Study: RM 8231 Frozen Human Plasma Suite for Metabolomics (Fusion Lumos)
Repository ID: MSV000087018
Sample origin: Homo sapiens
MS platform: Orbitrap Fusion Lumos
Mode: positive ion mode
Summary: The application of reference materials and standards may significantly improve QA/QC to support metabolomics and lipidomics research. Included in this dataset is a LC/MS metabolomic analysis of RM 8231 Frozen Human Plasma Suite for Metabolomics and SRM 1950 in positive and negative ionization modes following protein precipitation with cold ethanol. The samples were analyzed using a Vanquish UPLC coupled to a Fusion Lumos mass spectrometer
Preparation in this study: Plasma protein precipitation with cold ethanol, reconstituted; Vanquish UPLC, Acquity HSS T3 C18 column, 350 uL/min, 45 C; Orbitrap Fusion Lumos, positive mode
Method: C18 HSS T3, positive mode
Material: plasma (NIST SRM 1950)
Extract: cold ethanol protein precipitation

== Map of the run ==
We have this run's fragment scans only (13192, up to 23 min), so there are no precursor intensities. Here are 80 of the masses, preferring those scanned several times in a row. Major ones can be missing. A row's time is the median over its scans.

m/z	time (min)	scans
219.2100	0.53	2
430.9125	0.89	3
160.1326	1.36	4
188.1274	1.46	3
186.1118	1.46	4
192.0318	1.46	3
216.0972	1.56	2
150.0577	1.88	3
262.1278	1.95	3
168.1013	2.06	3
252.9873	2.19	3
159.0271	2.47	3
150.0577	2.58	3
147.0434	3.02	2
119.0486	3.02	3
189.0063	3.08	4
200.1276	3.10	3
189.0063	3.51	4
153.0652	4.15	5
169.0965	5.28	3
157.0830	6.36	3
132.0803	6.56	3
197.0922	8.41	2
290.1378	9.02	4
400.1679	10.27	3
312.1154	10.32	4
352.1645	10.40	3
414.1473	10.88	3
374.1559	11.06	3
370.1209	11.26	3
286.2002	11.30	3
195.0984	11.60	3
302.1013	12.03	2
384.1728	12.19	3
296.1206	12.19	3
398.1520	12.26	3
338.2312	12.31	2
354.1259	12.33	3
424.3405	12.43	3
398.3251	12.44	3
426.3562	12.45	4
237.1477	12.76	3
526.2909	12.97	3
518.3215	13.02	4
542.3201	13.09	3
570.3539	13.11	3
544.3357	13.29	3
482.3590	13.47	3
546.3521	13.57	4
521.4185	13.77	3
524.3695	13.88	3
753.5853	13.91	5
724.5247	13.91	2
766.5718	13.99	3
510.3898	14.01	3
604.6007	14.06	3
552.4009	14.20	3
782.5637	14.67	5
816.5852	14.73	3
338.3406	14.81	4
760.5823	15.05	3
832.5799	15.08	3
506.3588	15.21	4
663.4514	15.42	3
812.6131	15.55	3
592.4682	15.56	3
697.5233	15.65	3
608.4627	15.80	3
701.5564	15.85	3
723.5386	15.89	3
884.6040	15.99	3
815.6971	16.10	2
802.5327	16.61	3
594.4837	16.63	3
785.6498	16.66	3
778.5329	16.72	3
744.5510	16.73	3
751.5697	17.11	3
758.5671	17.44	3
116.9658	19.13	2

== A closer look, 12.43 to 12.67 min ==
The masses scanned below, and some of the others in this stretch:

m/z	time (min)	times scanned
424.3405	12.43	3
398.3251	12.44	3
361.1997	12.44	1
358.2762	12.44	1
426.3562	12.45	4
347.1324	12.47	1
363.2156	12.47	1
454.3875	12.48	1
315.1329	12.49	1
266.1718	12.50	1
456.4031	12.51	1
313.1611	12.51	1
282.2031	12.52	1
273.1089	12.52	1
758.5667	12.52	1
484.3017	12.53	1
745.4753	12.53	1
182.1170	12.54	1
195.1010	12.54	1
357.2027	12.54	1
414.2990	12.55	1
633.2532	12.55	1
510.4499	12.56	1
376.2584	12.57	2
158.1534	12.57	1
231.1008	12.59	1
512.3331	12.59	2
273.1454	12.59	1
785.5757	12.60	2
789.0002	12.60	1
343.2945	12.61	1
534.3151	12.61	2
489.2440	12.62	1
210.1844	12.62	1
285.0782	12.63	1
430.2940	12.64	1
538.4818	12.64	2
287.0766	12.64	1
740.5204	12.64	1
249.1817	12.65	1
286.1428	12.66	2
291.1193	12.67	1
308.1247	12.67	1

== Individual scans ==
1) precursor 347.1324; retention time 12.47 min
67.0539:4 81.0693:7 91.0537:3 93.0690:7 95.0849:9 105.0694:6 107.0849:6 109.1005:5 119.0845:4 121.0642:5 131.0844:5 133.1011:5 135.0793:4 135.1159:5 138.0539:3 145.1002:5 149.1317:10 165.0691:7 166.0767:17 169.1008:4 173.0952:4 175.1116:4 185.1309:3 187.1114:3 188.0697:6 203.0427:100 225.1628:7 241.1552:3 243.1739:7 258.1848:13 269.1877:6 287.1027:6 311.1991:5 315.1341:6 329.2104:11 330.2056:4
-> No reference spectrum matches. Formula: undetermined. Fragments with one fitting formula: 149.1317 C11H17+, 135.1159 C10H15+, 121.0642 C8H9O+, 107.0849 C8H11+, 105.0694 C8H9+, 95.0849 C7H11+, 93.0690 C7H9+, 81.0693 C6H9+.

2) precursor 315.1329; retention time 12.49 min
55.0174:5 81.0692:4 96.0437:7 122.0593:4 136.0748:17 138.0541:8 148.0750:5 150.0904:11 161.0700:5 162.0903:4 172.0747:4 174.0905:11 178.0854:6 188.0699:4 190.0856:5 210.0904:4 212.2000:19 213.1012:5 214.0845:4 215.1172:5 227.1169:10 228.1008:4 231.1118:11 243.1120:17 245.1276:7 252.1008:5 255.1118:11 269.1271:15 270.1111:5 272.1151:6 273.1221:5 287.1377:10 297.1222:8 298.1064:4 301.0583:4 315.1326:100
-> Best ion formula, uncertain: C17H19N2O4+. Confidence 0.53.
Peak formulas, by exact mass: m/z 55.0174 C3H3O+ | m/z 81.0692 C6H9+ | m/z 96.0437 C5H6NO+ | m/z 122.0593 C7H8NO+ | m/z 136.0748 C8H10NO+ | m/z 138.0541 C7H8NO2+ | m/z 148.0750 C9H10NO+ | m/z 150.0904 C9H12NO+ | m/z 161.0700 C9H9N2O+ | m/z 162.0903 C10H12NO+ | m/z 172.0747 C11H10NO+ | m/z 174.0905 C11H12NO+ | m/z 178.0854 C10H12NO2+ | m/z 188.0699 C11H10NO2+ | m/z 190.0856 C11H12NO2+ | m/z 210.0904 C14H12NO+ | m/z 213.1012 C13H13N2O+ | m/z 214.0845 C13H12NO2+ | m/z 215.1172 C13H15N2O+ | m/z 227.1169 C14H15N2O+ (loss of C3H4O3) | m/z 228.1008 C14H14NO2+ (loss of C3H5NO2) | m/z 231.1118 C13H15N2O2+ (loss of C4H4O2) | m/z 243.1120 C14H15N2O2+ (loss of C3H4O2) | m/z 245.1276 C14H17N2O2+ (loss of C3H2O2) | m/z 252.1008 C16H14NO2+ (loss of CH5NO2) | m/z 255.1118 C15H15N2O2+ (loss of C2H4O2) | m/z 269.1271 C16H17N2O2+ (loss of CH2O2) | m/z 270.1111 C16H16NO3+ (loss of CH3NO) | m/z 273.1221 C15H17N2O3+ (loss of C2H2O) | m/z 287.1377 C16H19N2O3+ (loss of CO) | m/z 297.1222 C17H17N2O3+ (loss of H2O) | m/z 315.1326 C17H19N2O4+ (precursor)

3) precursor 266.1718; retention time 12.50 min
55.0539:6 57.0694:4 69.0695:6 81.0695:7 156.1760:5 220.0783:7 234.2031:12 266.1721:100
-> Best ion formula, uncertain: C13H25NNaO3+. This ion alone may not settle the call.

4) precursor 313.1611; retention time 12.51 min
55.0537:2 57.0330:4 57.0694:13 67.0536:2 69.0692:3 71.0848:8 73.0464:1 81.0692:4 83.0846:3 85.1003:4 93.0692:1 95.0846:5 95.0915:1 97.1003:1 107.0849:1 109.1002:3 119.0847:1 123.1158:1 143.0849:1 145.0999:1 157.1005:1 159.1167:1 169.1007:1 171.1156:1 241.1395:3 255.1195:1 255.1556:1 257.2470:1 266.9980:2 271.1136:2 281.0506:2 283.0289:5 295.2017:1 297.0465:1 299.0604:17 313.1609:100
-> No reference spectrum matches. Formula: undetermined. Fragments with one fitting formula: 171.1156 C13H15+, 145.0999 C11H13+, 123.1158 C9H15+, 109.1002 C8H13+, 107.0849 C8H11+, 97.1003 C7H13+, 95.0846 C7H11+, 93.0692 C7H9+, 85.1003 C6H13+, 83.0846 C6H11+, 81.0692 C6H9+, 71.0848 C5H11+, 69.0692 C5H9+, 67.0536 C5H7+, 57.0694 C4H9+, 57.0330 C3H5O+, 55.0537 C4H7+.

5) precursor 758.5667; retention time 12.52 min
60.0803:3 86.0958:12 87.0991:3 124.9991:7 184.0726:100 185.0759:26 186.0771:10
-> Lipid: PC 34:2 (C42H80NO8P, [M+H]+).
Peak formulas, by exact mass: m/z 86.0958 C5H12N+ | m/z 124.9991 C2H6O4P+ | m/z 184.0726 C5H15NO4P+

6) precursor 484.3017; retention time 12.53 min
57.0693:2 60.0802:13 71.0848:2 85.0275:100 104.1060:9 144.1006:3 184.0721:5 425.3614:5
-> Best ion formula, uncertain: C22H47NO8P+. Confidence 0.73.
Peak formulas, by exact mass: m/z 60.0802 C3H10N+ | m/z 85.0275 C4H5O2+ | m/z 104.1060 C5H14NO+ | m/z 184.0721 C5H15NO4P+

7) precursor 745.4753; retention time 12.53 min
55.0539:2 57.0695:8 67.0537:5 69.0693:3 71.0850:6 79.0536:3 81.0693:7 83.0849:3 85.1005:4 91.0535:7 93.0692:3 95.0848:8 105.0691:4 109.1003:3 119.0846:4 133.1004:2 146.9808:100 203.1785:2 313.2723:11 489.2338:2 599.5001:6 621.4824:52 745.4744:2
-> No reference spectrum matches. Ranked ion formulas (unconfirmed): C41H71NaO8P+, score 0.09. Fragments with one fitting formula: 95.0848 C7H11+, 91.0535 C7H7+, 81.0693 C6H9+, 71.0850 C5H11+, 67.0537 C5H7+, 57.0695 C4H9+.

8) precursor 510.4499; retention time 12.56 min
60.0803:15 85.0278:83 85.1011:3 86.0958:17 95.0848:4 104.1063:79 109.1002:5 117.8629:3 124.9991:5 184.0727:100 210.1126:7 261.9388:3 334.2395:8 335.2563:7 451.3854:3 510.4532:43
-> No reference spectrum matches. Formula: undetermined. Fragments with one fitting formula: 109.1002 C8H13+, 104.1063 C5H14NO+, 86.0958 C5H12N+, 85.0278 C4H5O2+, 60.0803 C3H10N+. Possible markers: 104.1063 (choline), 85.0278 (the acylcarnitine marker).

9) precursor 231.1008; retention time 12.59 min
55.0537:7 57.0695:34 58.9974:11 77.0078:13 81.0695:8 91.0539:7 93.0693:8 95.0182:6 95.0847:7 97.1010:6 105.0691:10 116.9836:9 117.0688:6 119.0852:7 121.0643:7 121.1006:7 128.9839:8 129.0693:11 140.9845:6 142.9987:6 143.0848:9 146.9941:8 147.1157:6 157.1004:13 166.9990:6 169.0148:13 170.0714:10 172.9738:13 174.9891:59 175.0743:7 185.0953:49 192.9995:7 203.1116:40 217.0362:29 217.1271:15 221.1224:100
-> C14H15O3+; most likely C14H14O3 as [M+H]+. No structure assigned. Some main peaks are unassigned, so the spectrum may be mixed.

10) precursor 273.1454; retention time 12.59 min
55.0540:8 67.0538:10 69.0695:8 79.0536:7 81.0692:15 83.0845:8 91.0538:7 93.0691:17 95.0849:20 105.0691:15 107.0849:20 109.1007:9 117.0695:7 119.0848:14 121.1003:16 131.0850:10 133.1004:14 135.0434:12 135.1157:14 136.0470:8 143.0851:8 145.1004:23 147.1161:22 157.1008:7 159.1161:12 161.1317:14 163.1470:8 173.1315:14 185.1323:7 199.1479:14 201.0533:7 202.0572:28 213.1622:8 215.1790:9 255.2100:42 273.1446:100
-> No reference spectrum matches. Formula: undetermined. Fragments with one fitting formula: 173.1315 C13H17+, 163.1470 C12H19+, 161.1317 C12H17+, 159.1161 C12H15+, 147.1161 C11H15+, 145.1004 C11H13+, 135.1157 C10H15+, 133.1004 C10H13+, 131.0850 C10H11+, 121.1003 C9H13+, 119.0848 C9H11+, 117.0695 C9H9+, 109.1007 C8H13+, 107.0849 C8H11+, 105.0691 C8H9+, 95.0849 C7H11+, 93.0691 C7H9+, 91.0538 C7H7+, 83.0845 C6H11+, 81.0692 C6H9+, 79.0536 C6H7+, 69.0695 C5H9+, 67.0538 C5H7+, 55.0540 C4H7+. Possible markers: 91.0538 (benzyl or tropylium).

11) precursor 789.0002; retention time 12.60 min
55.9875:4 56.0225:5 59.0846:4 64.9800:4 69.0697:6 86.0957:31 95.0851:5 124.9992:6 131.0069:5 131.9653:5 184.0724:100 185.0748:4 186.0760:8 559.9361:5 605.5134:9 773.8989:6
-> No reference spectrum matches. Formula: undetermined. Fragments with one fitting formula: 86.0957 C5H12N+, 69.0697 C5H9+.

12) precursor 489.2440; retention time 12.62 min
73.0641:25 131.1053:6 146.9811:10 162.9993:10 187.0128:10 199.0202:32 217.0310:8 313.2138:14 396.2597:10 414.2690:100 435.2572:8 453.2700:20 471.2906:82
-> Ion formula C25H38NaO8+; adduct and structure open.

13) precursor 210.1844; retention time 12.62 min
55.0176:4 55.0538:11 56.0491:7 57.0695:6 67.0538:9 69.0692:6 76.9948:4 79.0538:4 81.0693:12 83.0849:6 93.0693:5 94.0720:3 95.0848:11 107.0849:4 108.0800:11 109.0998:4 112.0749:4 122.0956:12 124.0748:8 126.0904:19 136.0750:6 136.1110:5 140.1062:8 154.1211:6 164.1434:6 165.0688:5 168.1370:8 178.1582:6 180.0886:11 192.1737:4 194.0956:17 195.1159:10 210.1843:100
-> Ion formula C13H24NO+; adduct and structure open. Confidence 0.98.
Peak formulas, by exact mass: m/z 55.0176 C3H3O+ | m/z 55.0538 C4H7+ | m/z 56.0491 C3H6N+ | m/z 57.0695 C4H9+ | m/z 67.0538 C5H7+ | m/z 69.0692 C5H9+ | m/z 79.0538 C6H7+ | m/z 81.0693 C6H9+ | m/z 83.0849 C6H11+ | m/z 93.0693 C7H9+ | m/z 95.0848 C7H11+ | m/z 107.0849 C8H11+ | m/z 108.0800 C7H10N+ | m/z 109.0998 C8H13+ | m/z 112.0749 C6H10NO+ (loss of C7H14) | m/z 122.0956 C8H12N+ (loss of C5H12O) | m/z 124.0748 C7H10NO+ (loss of C6H14) | m/z 126.0904 C7H12NO+ (loss of C6H12) | m/z 136.1110 C9H14N+ (loss of C4H10O) | m/z 140.1062 C8H14NO+ (loss of C5H10) | m/z 154.1211 C9H16NO+ (loss of C4H8) | m/z 168.1370 C10H18NO+ (loss of C3H6) | m/z 178.1582 C12H20N+ (loss of CH4O) | m/z 192.1737 C13H22N+ (loss of H2O) | m/z 210.1843 C13H24NO+ (precursor)

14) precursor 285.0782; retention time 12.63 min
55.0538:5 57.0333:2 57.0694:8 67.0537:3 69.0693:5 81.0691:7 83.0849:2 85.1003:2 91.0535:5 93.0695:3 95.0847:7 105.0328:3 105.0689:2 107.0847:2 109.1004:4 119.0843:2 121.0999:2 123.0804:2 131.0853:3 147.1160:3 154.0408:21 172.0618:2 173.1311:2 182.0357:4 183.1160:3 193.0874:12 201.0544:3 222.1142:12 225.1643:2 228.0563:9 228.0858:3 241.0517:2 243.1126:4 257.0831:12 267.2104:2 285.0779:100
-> C16H14ClN2O+; most likely C16H13ClN2O as [M+H]+. No structure assigned. Confidence 0.97. Likely class: Benzodiazepines.
Peak formulas, by exact mass: m/z 55.0538 C4H7+ | m/z 57.0333 C3H5O+ | m/z 57.0694 C4H9+ | m/z 67.0537 C5H7+ | m/z 69.0693 C5H9+ | m/z 81.0691 C6H9+ | m/z 91.0535 C7H7+ | m/z 93.0695 C7H9+ | m/z 105.0328 C7H5O+ | m/z 105.0689 C8H9+ | m/z 107.0847 C8H11+ | m/z 119.0843 C9H11+ | m/z 123.0804 C8H11O+ | m/z 131.0853 C10H11+ | m/z 154.0408 C8H9ClN+ | m/z 172.0618 C10H8N2O+• | m/z 182.0357 C9H9ClNO+ | m/z 193.0874 C14H11N+• | m/z 222.1142 C15H14N2+• | m/z 228.0563 C14H11ClN+ (loss of C2H3NO) | m/z 241.0517 C14H10ClN2+ (loss of C2H4O) | m/z 257.0831 C15H14ClN2+ (loss of CO) | m/z 285.0779 C16H14ClN2O+ (precursor)

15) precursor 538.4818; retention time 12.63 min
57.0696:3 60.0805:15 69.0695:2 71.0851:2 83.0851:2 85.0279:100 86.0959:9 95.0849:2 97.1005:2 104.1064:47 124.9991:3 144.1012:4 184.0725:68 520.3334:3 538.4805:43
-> acylcarnitine; CAR 26:1; C33H63NO4; [M+H]+. The chain is known only by its carbons and double bonds.
Peak formulas, by exact mass: m/z 60.0805 C3H10N+ | m/z 85.0279 C4H5O2+ | m/z 86.0959 C5H12N+ | m/z 104.1064 C5H14NO+ | m/z 144.1012 C7H14NO2+ | m/z 538.4805 C33H64NO4+ (precursor)

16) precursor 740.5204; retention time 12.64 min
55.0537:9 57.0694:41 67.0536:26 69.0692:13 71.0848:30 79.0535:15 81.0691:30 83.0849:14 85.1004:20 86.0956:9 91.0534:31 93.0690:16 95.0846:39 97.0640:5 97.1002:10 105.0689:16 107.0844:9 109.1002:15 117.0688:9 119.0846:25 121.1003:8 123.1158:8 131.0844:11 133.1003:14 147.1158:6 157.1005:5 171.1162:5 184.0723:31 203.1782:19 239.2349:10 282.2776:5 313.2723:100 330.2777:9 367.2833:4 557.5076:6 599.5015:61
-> Ion formula C41H75NO8P+; adduct and structure open. Confidence 1.00.
Peak formulas, by exact mass: m/z 55.0537 C4H7+ | m/z 57.0694 C4H9+ | m/z 67.0536 C5H7+ | m/z 69.0692 C5H9+ | m/z 71.0848 C5H11+ | m/z 79.0535 C6H7+ | m/z 81.0691 C6H9+ | m/z 83.0849 C6H11+ | m/z 85.1004 C6H13+ | m/z 86.0956 C5H12N+ | m/z 91.0534 C7H7+ | m/z 93.0690 C7H9+ | m/z 95.0846 C7H11+ | m/z 97.0640 C6H9O+ | m/z 97.1002 C7H13+ | m/z 105.0689 C8H9+ | m/z 107.0844 C8H11+ | m/z 109.1002 C8H13+ | m/z 117.0688 C9H9+ | m/z 119.0846 C9H11+ | m/z 121.1003 C9H13+ | m/z 123.1158 C9H15+ | m/z 131.0844 C10H11+ | m/z 133.1003 C10H13+ | m/z 147.1158 C11H15+ | m/z 157.1005 C12H13+ | m/z 171.1162 C13H15+ | m/z 184.0723 C5H15NO4P+ | m/z 203.1782 C15H23+ | m/z 239.2349 C16H31O+ | m/z 282.2776 C18H36NO+ | m/z 313.2723 C19H37O3+ | m/z 330.2777 C22H36NO+

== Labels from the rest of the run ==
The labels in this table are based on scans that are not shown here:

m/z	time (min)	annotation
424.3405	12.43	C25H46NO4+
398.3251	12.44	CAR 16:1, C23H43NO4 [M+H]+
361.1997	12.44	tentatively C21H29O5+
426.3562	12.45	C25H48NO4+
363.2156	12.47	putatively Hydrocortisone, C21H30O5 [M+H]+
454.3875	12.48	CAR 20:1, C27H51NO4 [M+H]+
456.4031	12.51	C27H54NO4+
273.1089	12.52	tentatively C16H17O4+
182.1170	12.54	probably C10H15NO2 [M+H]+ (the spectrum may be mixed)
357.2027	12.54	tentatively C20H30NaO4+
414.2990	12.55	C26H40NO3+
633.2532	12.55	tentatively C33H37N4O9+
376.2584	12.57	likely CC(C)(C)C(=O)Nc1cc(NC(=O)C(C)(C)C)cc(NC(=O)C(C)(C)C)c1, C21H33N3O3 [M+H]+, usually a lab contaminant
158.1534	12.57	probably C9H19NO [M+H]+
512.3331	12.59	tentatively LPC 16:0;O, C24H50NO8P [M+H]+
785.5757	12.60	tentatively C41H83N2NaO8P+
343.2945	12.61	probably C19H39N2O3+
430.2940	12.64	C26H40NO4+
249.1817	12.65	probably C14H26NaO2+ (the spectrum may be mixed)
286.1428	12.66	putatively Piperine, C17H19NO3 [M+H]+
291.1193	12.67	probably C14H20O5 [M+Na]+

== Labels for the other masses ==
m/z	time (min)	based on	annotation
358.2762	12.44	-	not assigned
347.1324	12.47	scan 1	not assigned
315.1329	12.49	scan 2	tentatively C17H19N2O4+
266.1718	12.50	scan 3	tentatively C13H25NNaO3+
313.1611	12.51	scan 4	not assigned
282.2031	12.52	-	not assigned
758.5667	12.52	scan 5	PC 34:2, C42H80NO8P [M+H]+
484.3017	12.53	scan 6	tentatively C22H47NO8P+
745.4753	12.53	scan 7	not assigned
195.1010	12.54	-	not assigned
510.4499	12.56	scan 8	not assigned
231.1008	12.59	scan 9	probably C14H14O3 [M+H]+ (the spectrum may be mixed)
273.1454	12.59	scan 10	not assigned
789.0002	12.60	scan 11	not assigned
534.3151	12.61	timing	probably [M+Na]+ of the molecule that gives 512.3331 (tentatively LPC 16:0;O)
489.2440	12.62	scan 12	probably C25H38NaO8+
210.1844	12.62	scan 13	C13H24NO+
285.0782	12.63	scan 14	probably C16H13ClN2O [M+H]+
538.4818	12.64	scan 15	CAR 26:1, C33H63NO4 [M+H]+
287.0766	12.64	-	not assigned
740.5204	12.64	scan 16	C41H75NO8P+
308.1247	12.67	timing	probably [M+Na]+ of the molecule that gives 286.1428 (putatively Piperine)

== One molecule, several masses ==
- At 12.59 min, 2 masses probably come from one molecule, tentatively LPC 16:0;O (C24H50NO8P): 512.3331 [M+H]+ and 534.3151 [M+Na]+.
- At 12.66 min, 2 masses probably come from one molecule, putatively Piperine (C17H19NO3): 286.1428 [M+H]+ and 308.1247 [M+Na]+.